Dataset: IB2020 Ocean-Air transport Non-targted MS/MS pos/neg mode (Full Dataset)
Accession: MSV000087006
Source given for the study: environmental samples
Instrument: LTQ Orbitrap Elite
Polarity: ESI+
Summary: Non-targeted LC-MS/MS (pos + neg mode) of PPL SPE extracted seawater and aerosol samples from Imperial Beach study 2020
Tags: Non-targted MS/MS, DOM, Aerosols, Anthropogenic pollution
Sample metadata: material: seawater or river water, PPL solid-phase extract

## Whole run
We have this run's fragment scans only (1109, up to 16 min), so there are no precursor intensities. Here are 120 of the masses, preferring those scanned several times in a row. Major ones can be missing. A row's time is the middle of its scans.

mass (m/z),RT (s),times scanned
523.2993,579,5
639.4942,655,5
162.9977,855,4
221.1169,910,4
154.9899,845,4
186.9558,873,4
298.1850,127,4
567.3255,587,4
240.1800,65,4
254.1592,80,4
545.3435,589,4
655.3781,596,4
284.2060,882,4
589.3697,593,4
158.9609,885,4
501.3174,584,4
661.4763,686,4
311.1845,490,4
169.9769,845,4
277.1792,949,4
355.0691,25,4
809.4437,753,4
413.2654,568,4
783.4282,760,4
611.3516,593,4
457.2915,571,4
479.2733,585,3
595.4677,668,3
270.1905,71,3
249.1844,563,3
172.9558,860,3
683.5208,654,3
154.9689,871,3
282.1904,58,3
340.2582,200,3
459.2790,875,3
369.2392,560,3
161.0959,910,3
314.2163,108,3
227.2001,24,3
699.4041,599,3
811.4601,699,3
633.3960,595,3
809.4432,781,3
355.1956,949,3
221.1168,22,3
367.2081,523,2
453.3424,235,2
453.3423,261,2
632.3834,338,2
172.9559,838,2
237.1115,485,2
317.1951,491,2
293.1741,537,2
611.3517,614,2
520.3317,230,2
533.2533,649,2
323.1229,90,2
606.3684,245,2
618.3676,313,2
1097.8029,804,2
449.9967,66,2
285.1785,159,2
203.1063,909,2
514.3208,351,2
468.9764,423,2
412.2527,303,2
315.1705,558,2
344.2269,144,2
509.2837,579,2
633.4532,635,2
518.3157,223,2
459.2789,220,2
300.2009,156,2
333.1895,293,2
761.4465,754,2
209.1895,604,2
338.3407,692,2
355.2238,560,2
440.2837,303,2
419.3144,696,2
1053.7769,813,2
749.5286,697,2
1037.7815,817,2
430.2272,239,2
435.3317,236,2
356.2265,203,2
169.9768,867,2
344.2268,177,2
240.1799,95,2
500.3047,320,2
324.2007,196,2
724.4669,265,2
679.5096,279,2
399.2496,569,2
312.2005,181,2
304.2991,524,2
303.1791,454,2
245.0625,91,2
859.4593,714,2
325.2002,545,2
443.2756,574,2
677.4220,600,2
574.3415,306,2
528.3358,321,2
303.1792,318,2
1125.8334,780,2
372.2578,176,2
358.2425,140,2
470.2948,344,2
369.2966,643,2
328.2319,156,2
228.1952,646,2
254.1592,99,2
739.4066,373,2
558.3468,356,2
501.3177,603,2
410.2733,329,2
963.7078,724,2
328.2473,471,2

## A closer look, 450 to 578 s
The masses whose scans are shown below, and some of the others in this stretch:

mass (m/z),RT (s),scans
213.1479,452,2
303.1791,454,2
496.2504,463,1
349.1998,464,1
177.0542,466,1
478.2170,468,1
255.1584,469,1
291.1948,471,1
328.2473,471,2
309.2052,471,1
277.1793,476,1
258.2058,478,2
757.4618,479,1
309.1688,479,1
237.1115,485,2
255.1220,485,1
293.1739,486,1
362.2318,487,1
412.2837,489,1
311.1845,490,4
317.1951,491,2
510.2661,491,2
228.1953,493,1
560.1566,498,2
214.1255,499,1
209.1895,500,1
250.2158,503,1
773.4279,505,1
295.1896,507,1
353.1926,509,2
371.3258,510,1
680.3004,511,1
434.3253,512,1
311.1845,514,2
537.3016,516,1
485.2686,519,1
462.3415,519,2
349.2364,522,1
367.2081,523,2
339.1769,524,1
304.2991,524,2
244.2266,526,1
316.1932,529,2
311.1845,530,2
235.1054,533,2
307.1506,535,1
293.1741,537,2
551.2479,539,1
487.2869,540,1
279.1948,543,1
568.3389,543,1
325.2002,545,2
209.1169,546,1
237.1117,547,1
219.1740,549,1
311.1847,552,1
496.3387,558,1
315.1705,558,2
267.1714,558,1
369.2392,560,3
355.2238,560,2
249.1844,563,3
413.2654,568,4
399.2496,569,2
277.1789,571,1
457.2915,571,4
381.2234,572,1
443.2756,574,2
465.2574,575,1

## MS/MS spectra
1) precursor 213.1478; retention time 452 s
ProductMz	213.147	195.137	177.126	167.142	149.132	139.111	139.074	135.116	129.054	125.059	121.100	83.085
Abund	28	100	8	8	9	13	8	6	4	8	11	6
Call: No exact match. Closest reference: Loliolide, CC1(C)CC(O)CC2(C)OC(=O)C=C12 ([M+H]+ 197.1172), shifted by +16.0313 (+CH4). Ion C12H21O3+, neutral C12H20O3. Treat the relationship as a lead only.
Peaks: 121.100 C9H13+ (loss of C3H8O3); 135.116 C10H15+ (loss of C2H6O3); 139.074 C8H11O2+ (loss of C4H10O); 139.111 C9H15O+ (loss of C3H6O2); 149.132 C11H17+ (loss of CH2O2 + H2O); 167.142 C11H19O+ (loss of CH2O2); 177.126 C12H17O+ (loss of 2 H2O); 195.137 C12H19O2+ (loss of H2O); 213.147 C12H21O3+ precursor

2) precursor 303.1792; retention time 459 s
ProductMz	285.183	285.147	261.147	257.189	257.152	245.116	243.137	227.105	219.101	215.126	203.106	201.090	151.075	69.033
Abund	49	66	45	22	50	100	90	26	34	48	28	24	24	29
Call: Ion formula probably C15H27O6+.

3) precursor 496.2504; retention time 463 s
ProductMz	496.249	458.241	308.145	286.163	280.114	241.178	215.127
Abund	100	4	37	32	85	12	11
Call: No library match. Ranked ion formulas (unconfirmed): C23H39NNaO9+, score 0.46.

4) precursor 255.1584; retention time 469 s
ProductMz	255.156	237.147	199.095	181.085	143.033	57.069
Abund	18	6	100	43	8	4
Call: Ion formula C14H23O4+; adduct and structure open. Confidence 0.99.
Peaks: 57.069 C4H9+; 143.033 C6H7O4+; 181.085 C10H13O3+ (loss of C4H10O); 199.095 C10H15O4+ (loss of C4H8); 237.147 C14H21O3+ (loss of H2O); 255.156 C14H23O4+ precursor

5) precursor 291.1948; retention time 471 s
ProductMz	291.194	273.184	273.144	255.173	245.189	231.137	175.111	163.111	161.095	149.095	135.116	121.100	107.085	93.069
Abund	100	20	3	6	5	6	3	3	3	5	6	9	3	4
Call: Ion formula C18H27O3+; adduct and structure open. Confidence 1.00.
Peaks: 93.069 C7H9+; 107.085 C8H11+; 121.100 C9H13+; 135.116 C10H15+; 149.095 C10H13O+; 161.095 C11H13O+; 163.111 C11H15O+; 175.111 C12H15O+; 231.137 C15H19O2+ (loss of C3H8O); 245.189 C17H25O+ (loss of CH2O2); 255.173 C18H23O+ (loss of 2 H2O); 273.184 C18H25O2+ (loss of H2O); 291.194 C18H27O3+ precursor

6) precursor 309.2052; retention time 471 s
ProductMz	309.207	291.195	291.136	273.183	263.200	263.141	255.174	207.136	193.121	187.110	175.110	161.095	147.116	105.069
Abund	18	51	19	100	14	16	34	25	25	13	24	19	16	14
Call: Ion formula C18H29O4+; adduct and structure open. Confidence 0.99.
Peaks: 105.069 C8H9+; 147.116 C11H15+; 161.095 C11H13O+; 175.110 C12H15O+; 193.121 C12H17O2+; 255.174 C18H23O+ (loss of 3 H2O); 263.200 C17H27O2+ (loss of CH2O2); 273.183 C18H25O2+ (loss of 2 H2O); 309.207 C18H29O4+ precursor

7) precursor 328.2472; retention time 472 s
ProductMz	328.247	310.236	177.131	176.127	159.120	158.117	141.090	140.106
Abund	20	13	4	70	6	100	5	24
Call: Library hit: CC(C)CC1NC(=O)CCCCCCCC(C)OC(=O)CC1O; C18H33NO4; [M+H]+.
Peaks: 140.106 C8H14NO+; 158.117 C8H16NO2+; 176.127 C8H18NO3+; 310.236 C18H32NO3+ (loss of H2O); 328.247 C18H34NO4+ precursor

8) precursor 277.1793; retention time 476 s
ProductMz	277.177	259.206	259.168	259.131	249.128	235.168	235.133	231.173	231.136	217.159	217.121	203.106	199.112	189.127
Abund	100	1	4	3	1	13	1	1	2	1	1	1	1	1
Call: Ion formula C17H25O3+; adduct and structure open. Confidence 0.99.
Peaks: 189.127 C13H17O+ (loss of C4H8O2); 203.106 C13H15O2+ (loss of C4H10O); 217.121 C14H17O2+ (loss of C3H8O); 231.136 C15H19O2+ (loss of C2H6O); 231.173 C16H23O+ (loss of CH2O2); 235.168 C15H23O2+ (loss of C2H2O); 259.168 C17H23O2+ (loss of H2O); 277.177 C17H25O3+ precursor

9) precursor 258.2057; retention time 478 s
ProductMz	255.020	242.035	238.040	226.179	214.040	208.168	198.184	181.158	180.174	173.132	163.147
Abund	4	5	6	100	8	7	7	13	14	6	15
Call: Likely formula C14H27NO3 ([M+H]+, ion C14H28NO3+). Confidence 0.97.
Chance of each structure for C14H27NO3 [M+H]+: COC(=O)CCCCCCCCCCCC(N)=O (in silico) 8%; 14-amino-14-oxotetradecanoic acid, NC(=O)CCCCCCCCCCCCC(=O)O (in silico) 3%; something else 89%
Peaks: 163.147 C12H19+; 173.132 C13H17+; 180.174 C12H22N+ (loss of C2H6O3); 181.158 C12H21O+ (loss of C2H7NO2); 198.184 C12H24NO+ (loss of C2H4O2); 208.168 C13H22NO+; 226.179 C13H24NO2+ (loss of CH4O)

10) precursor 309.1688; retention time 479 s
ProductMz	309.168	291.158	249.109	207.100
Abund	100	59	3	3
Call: Likely formula C17H24O5 ([M+H]+, ion C17H25O5+). Confidence 0.95.
Peaks: 207.100 C12H15O3+; 291.158 C17H23O4+ (loss of H2O); 309.168 C17H25O5+ precursor

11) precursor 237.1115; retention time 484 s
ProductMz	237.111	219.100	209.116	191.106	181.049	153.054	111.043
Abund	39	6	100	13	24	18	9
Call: Ion formula C13H17O4+; adduct and structure open. Confidence 0.99.
Peaks: 111.043 C6H7O2+; 153.054 C8H9O3+ (loss of C5H8O); 181.049 C9H9O4+ (loss of C4H8); 191.106 C12H15O2+ (loss of CH2O2); 209.116 C12H17O3+ (loss of CO); 219.100 C13H15O3+ (loss of H2O); 237.111 C13H17O4+ precursor

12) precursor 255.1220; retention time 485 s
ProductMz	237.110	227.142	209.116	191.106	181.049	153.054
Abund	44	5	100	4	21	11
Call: Ion formula C13H19O5+; adduct and structure open. Confidence 1.00.
Peaks: 153.054 C8H9O3+; 181.049 C9H9O4+ (loss of C4H10O); 191.106 C12H15O2+ (loss of CH2O2 + H2O); 209.116 C12H17O3+ (loss of CH2O2); 237.110 C13H17O4+ (loss of H2O)

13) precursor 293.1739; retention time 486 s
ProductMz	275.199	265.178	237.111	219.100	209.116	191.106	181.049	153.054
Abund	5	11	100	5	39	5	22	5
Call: Likely formula C17H24O4 ([M+H]+, ion C17H25O4+). Confidence 0.81.
Peaks: 153.054 C8H9O3+; 181.049 C9H9O4+; 191.106 C12H15O2+; 209.116 C12H17O3+ (loss of C5H8O); 219.100 C13H15O3+ (loss of C4H10O); 237.111 C13H17O4+ (loss of C4H8); 265.178 C16H25O3+ (loss of CO)

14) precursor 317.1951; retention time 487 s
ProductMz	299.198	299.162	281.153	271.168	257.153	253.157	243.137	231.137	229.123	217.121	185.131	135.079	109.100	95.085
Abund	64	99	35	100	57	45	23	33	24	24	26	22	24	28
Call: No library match. No formula scored well. By mass alone: 109.100 C8H13+, 95.085 C7H11+.

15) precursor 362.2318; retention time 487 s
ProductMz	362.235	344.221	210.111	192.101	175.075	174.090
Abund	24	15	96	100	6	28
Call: Likely formula C21H31NO4 ([M+H]+, ion C21H32NO4+). Confidence 0.72.
Peaks: 174.090 C11H12NO+; 175.075 C11H11O2+; 192.101 C11H14NO2+; 210.111 C11H16NO3+; 344.221 C21H30NO3+ (loss of H2O); 362.235 C21H32NO4+ precursor

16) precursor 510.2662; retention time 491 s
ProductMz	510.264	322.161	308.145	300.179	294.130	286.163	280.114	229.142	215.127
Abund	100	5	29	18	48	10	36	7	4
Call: Likely formula C24H41NO9 ([M+Na]+, ion C24H41NNaO9+). Confidence 0.78.
Peaks: 215.127 C11H19O4+; 229.142 C12H21O4+; 280.114 C12H19NNaO5+; 286.163 C14H24NO5+; 294.130 C13H21NNaO5+; 300.179 C15H26NO5+; 308.145 C14H23NNaO5+; 322.161 C15H25NNaO5+; 510.264 C24H41NNaO9+ precursor

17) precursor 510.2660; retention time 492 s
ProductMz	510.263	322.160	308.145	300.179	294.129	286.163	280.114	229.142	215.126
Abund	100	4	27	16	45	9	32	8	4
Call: Likely formula C24H41NO9 ([M+Na]+, ion C24H41NNaO9+). Confidence 0.78.
Peaks: 215.126 C11H19O4+; 229.142 C12H21O4+; 280.114 C12H19NNaO5+; 286.163 C14H24NO5+; 294.129 C13H21NNaO5+; 300.179 C15H26NO5+; 308.145 C14H23NNaO5+; 322.160 C15H25NNaO5+; 510.263 C24H41NNaO9+ precursor

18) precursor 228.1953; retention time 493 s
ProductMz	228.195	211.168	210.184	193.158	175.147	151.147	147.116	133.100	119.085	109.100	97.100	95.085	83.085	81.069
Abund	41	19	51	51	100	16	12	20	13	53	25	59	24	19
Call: Ion formula C13H26NO2+; adduct and structure open. Confidence 1.00.
Peaks: 81.069 C6H9+; 83.085 C6H11+; 95.085 C7H11+; 97.100 C7H13+; 109.100 C8H13+; 119.085 C9H11+; 133.100 C10H13+; 147.116 C11H15+; 151.147 C11H19+ (loss of C2H7NO2); 175.147 C13H19+ (loss of 2 H2O + NH3); 193.158 C13H21O+ (loss of H2O + NH3); 210.184 C13H24NO+ (loss of H2O); 211.168 C13H23O2+ (loss of NH3); 228.195 C13H26NO2+ precursor

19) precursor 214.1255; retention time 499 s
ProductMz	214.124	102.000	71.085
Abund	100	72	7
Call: Best structure, with high confidence: Octhilinone, CCCCCCCCn1sccc1=O (C11H19NOS, [M+H]+). Confidence 0.97.
Chance of each structure for C11H19NOS [M+H]+: Octhilinone, CCCCCCCCn1sccc1=O 97%; something else 3%
Peaks: 71.085 C5H11+; 102.000 C3H4NOS+; 214.124 C11H20NOS+ precursor

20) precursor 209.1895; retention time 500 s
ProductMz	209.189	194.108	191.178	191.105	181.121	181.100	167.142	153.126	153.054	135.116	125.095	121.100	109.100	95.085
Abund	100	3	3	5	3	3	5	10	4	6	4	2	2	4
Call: Ion formula C14H25O+; adduct and structure open. Confidence 1.00.
Chance of each structure for C14H26O2 [M+H-H2O]+: 2,4,7,9-Tetramethyl-5-decyne-4,7-diol, CC(C)CC(C)(O)C#CC(C)(O)CC(C)C 20%; something else 80%
Peaks: 95.085 C7H11+; 109.100 C8H13+; 121.100 C9H13+ (loss of C5H12O); 125.095 C8H13O+ (loss of C6H12); 135.116 C10H15+ (loss of C4H10O); 153.126 C10H17O+ (loss of C4H8); 167.142 C11H19O+ (loss of C3H6); 191.178 C14H23+ (loss of H2O); 209.189 C14H25O+ precursor

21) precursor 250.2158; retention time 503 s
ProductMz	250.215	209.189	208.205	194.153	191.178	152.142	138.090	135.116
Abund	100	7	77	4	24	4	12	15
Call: Ion formula C16H28NO+; adduct and structure open. Confidence 0.99.
Peaks: 135.116 C10H15+; 138.090 C8H12NO+; 152.142 C10H18N+ (loss of C6H10O); 191.178 C14H23+ (loss of C2H5NO); 194.153 C12H20NO+ (loss of C4H8); 208.205 C14H26N+ (loss of C2H2O); 209.189 C14H25O+ (loss of C2H3N); 250.215 C16H28NO+ precursor

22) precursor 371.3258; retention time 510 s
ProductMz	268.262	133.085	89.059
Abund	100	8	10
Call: Ion formula C21H43N2O3+; adduct and structure open. Confidence 0.98.
Peaks: 268.262 C17H34NO+

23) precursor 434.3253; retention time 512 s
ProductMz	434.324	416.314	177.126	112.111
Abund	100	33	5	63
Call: Ion formula C26H44NO4+; adduct and structure open. Confidence 1.00.
Peaks: 112.111 C7H14N+; 177.126 C12H17O+; 416.314 C26H42NO3+ (loss of H2O); 434.324 C26H44NO4+ precursor

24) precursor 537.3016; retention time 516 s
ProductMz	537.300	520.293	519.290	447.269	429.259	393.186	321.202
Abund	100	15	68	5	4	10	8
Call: Likely formula C27H46O9 ([M+Na]+, ion C27H46NaO9+). Confidence 0.95.
Peaks: 321.202 C17H30NaO4+; 393.186 C19H30NaO7+; 429.259 C24H38NaO5+; 447.269 C24H40NaO6+ (loss of C3H6O3); 519.290 C27H44NaO8+ (loss of H2O); 537.300 C27H46NaO9+ precursor

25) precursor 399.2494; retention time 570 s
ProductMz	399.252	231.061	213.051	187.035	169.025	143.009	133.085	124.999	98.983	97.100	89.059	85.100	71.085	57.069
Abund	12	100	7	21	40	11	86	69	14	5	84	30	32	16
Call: [M+H]+ of C18H39O7P; a weak lead is 2-[2-(2-dodecoxyethoxy)ethoxy]ethyl dihydrogen phosphate, CCCCCCCCCCCCOCCOCCOCCOP(=O)(O)O or something close to it. Confidence 0.51. Likely class: Organic phosphoric acids and derivatives.
Chance of each structure for C18H39O7P [M+H]+: 2-[2-(2-dodecoxyethoxy)ethoxy]ethyl dihydrogen phosphate, CCCCCCCCCCCCOCCOCCOCCOP(=O)(O)O 39%; something else 61%
Peaks: 57.069 C4H9+; 71.085 C5H11+; 85.100 C6H13+; 89.059 C4H9O2+; 97.100 C7H13+; 98.983 H4O4P+; 124.999 C2H6O4P+; 133.085 C6H13O3+; 143.009 C2H8O5P+; 169.025 C4H10O5P+; 187.035 C4H12O6P+; 213.051 C6H14O6P+; 231.061 C6H16O7P+; 399.252 C18H40O7P+ precursor

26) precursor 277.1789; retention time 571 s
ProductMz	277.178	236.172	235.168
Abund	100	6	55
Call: Likely formula C17H24O3 ([M+H]+, ion C17H25O3+). Confidence 0.73.
Chance of each structure for C17H24O3 [M+H]+: (3,6-ditert-butyl-2-formylphenyl) acetate, CC(=O)Oc1c(C(C)(C)C)ccc(C(C)(C)C)c1C=O 9%; (2,6-ditert-butyl-4-formylphenyl) acetate, CC(=O)Oc1c(C(C)(C)C)cc(C=O)cc1C(C)(C)C 4%; CC(=O)OC=C1C=C(C(C)(C)C)C(=O)C(C(C)(C)C)=C1 3%; something else 84%
Peaks: 235.168 C15H23O2+ (loss of C2H2O); 277.178 C17H25O3+ precursor

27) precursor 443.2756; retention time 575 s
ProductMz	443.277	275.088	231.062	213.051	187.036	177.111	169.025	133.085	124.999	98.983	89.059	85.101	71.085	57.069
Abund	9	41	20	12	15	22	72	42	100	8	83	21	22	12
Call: [M+H]+ of C20H43O8P; a weak lead is CCCCCCCCCCCCOCCOCCOCCOCCOP(=O)(O)O or something close to it. Confidence 0.65. Likely class: Organic phosphoric acids and derivatives.
Peaks: 57.069 C4H9+; 71.085 C5H11+; 85.101 C6H13+; 89.059 C4H9O2+; 98.983 H4O4P+; 124.999 C2H6O4P+; 133.085 C6H13O3+; 169.025 C4H10O5P+; 177.111 C8H17O4+; 187.036 C4H12O6P+; 213.051 C6H14O6P+; 231.062 C6H16O7P+; 275.088 C8H20O8P+; 443.277 C20H44O8P+ precursor

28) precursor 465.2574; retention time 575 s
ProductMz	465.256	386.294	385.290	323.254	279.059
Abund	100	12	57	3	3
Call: Appears at about the same time as scan 27, and the two masses fit one molecule, C20H43O8P, as [M+H]+ there and [M+Na]+ here. Likely CCCCCCCCCCCCOCCOCCOCCOCCOP(=O)(O)O or a close isomer (C20H43O8P, [M+Na]+). Confidence 0.72. Likely class: Organic phosphoric acids and derivatives.
Peaks: 279.059 C8H17NaO7P+; 323.254 C18H36NaO3+; 385.290 C20H42NaO5+ (loss of HPO3); 465.256 C20H43NaO8P+ precursor

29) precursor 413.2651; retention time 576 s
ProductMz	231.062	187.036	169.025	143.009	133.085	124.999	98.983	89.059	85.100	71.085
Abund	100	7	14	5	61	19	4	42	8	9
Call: [M+H]+ of C19H41O7P; a weak lead is 2-[2-(2-tridecoxyethoxy)ethoxy]ethyl dihydrogen phosphate, CCCCCCCCCCCCCOCCOCCOCCOP(=O)(O)O or something close to it. Confidence 0.51.
Chance of each structure for C19H41O7P [M+H]+: 2-[2-(2-tridecoxyethoxy)ethoxy]ethyl dihydrogen phosphate, CCCCCCCCCCCCCOCCOCCOCCOP(=O)(O)O 37%; CC(C)CCCCCCCCCCOCCOCCOCCOP(=O)(O)O 23%; CCCCCCCCCCCCCOP(=O)(O)OCCOCCOCCO 3%; something else 37%
Peaks: 71.085 C5H11+; 85.100 C6H13+; 89.059 C4H9O2+; 98.983 H4O4P+; 124.999 C2H6O4P+; 133.085 C6H13O3+; 143.009 C2H8O5P+; 169.025 C4H10O5P+; 187.036 C4H12O6P+; 231.062 C6H16O7P+

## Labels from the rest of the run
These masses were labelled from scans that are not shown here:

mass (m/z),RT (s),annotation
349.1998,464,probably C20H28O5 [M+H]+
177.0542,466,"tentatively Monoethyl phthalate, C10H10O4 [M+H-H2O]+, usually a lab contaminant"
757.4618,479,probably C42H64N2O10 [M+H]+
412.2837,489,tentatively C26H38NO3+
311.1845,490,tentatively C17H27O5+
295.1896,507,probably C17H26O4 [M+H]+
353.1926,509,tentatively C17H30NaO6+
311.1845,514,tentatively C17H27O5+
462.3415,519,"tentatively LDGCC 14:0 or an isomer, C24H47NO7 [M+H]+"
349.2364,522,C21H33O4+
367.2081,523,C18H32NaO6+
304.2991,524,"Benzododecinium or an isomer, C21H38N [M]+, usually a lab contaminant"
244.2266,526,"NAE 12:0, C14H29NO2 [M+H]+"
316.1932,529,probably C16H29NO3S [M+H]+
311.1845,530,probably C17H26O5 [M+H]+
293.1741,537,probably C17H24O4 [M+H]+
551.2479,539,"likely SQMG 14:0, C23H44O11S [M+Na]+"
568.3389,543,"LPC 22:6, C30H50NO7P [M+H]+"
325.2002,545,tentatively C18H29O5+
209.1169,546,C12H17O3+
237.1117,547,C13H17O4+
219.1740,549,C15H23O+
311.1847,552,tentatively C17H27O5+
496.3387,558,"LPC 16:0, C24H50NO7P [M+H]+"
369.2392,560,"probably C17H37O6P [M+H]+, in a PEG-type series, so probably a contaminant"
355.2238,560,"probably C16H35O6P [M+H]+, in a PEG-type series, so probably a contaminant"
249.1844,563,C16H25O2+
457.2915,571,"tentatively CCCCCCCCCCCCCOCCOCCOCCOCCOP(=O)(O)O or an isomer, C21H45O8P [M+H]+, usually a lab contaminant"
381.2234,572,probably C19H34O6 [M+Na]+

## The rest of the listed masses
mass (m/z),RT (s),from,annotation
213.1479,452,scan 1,probably C12H20O3 [M+H]+
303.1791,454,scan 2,tentatively C15H27O6+
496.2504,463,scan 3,not assigned
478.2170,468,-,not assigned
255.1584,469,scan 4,C14H23O4+
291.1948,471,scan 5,C18H27O3+
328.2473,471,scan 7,"putatively CC(C)CC1NC(=O)CCCCCCCC(C)OC(=O)CC1O, C18H33NO4 [M+H]+"
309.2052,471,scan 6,C18H29O4+
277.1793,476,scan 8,C17H25O3+
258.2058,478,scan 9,probably C14H27NO3 [M+H]+
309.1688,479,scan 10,probably C17H24O5 [M+H]+
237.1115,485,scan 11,C13H17O4+
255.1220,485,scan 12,C13H19O5+
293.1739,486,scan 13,probably C17H24O4 [M+H]+
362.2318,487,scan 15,probably C21H31NO4 [M+H]+
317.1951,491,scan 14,not assigned
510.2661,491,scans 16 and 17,probably C24H41NO9 [M+Na]+
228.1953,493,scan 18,C13H26NO2+
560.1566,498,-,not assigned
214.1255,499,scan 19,"Octhilinone, C11H19NOS [M+H]+, usually a lab contaminant"
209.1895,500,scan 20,C14H25O+
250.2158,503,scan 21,C16H28NO+
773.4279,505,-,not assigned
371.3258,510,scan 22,C21H43N2O3+
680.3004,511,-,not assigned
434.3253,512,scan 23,C26H44NO4+
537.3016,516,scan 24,probably C27H46O9 [M+Na]+
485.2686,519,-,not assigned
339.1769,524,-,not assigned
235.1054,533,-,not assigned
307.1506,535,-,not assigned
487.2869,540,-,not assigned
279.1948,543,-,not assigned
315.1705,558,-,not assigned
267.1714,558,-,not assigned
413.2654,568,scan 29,"tentatively 2-[2-(2-tridecoxyethoxy)ethoxy]ethyl dihydrogen phosphate or an isomer, C19H41O7P [M+H]+, usually a lab contaminant"
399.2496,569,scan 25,"tentatively 2-[2-(2-dodecoxyethoxy)ethoxy]ethyl dihydrogen phosphate or an isomer, C18H39O7P [M+H]+, usually a lab contaminant"
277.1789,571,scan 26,probably C17H24O3 [M+H]+
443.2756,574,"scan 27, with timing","probably [M+H]+ of the molecule that gives 465.2574 (likely CCCCCCCCCCCCOCCOCCOCCOCCOP(=O)(O)O or an isomer), usually a lab contaminant"
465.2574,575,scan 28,"likely CCCCCCCCCCCCOCCOCCOCCOCCOP(=O)(O)O or an isomer, C20H43O8P [M+Na]+, usually a lab contaminant"

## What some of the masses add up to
- At 575 s, 2 masses probably come from one molecule, likely CCCCCCCCCCCCOCCOCCOCCOCCOP(=O)(O)O or an isomer (C20H43O8P), usually a lab contaminant: 465.2574 [M+Na]+ and 443.2756 [M+H]+.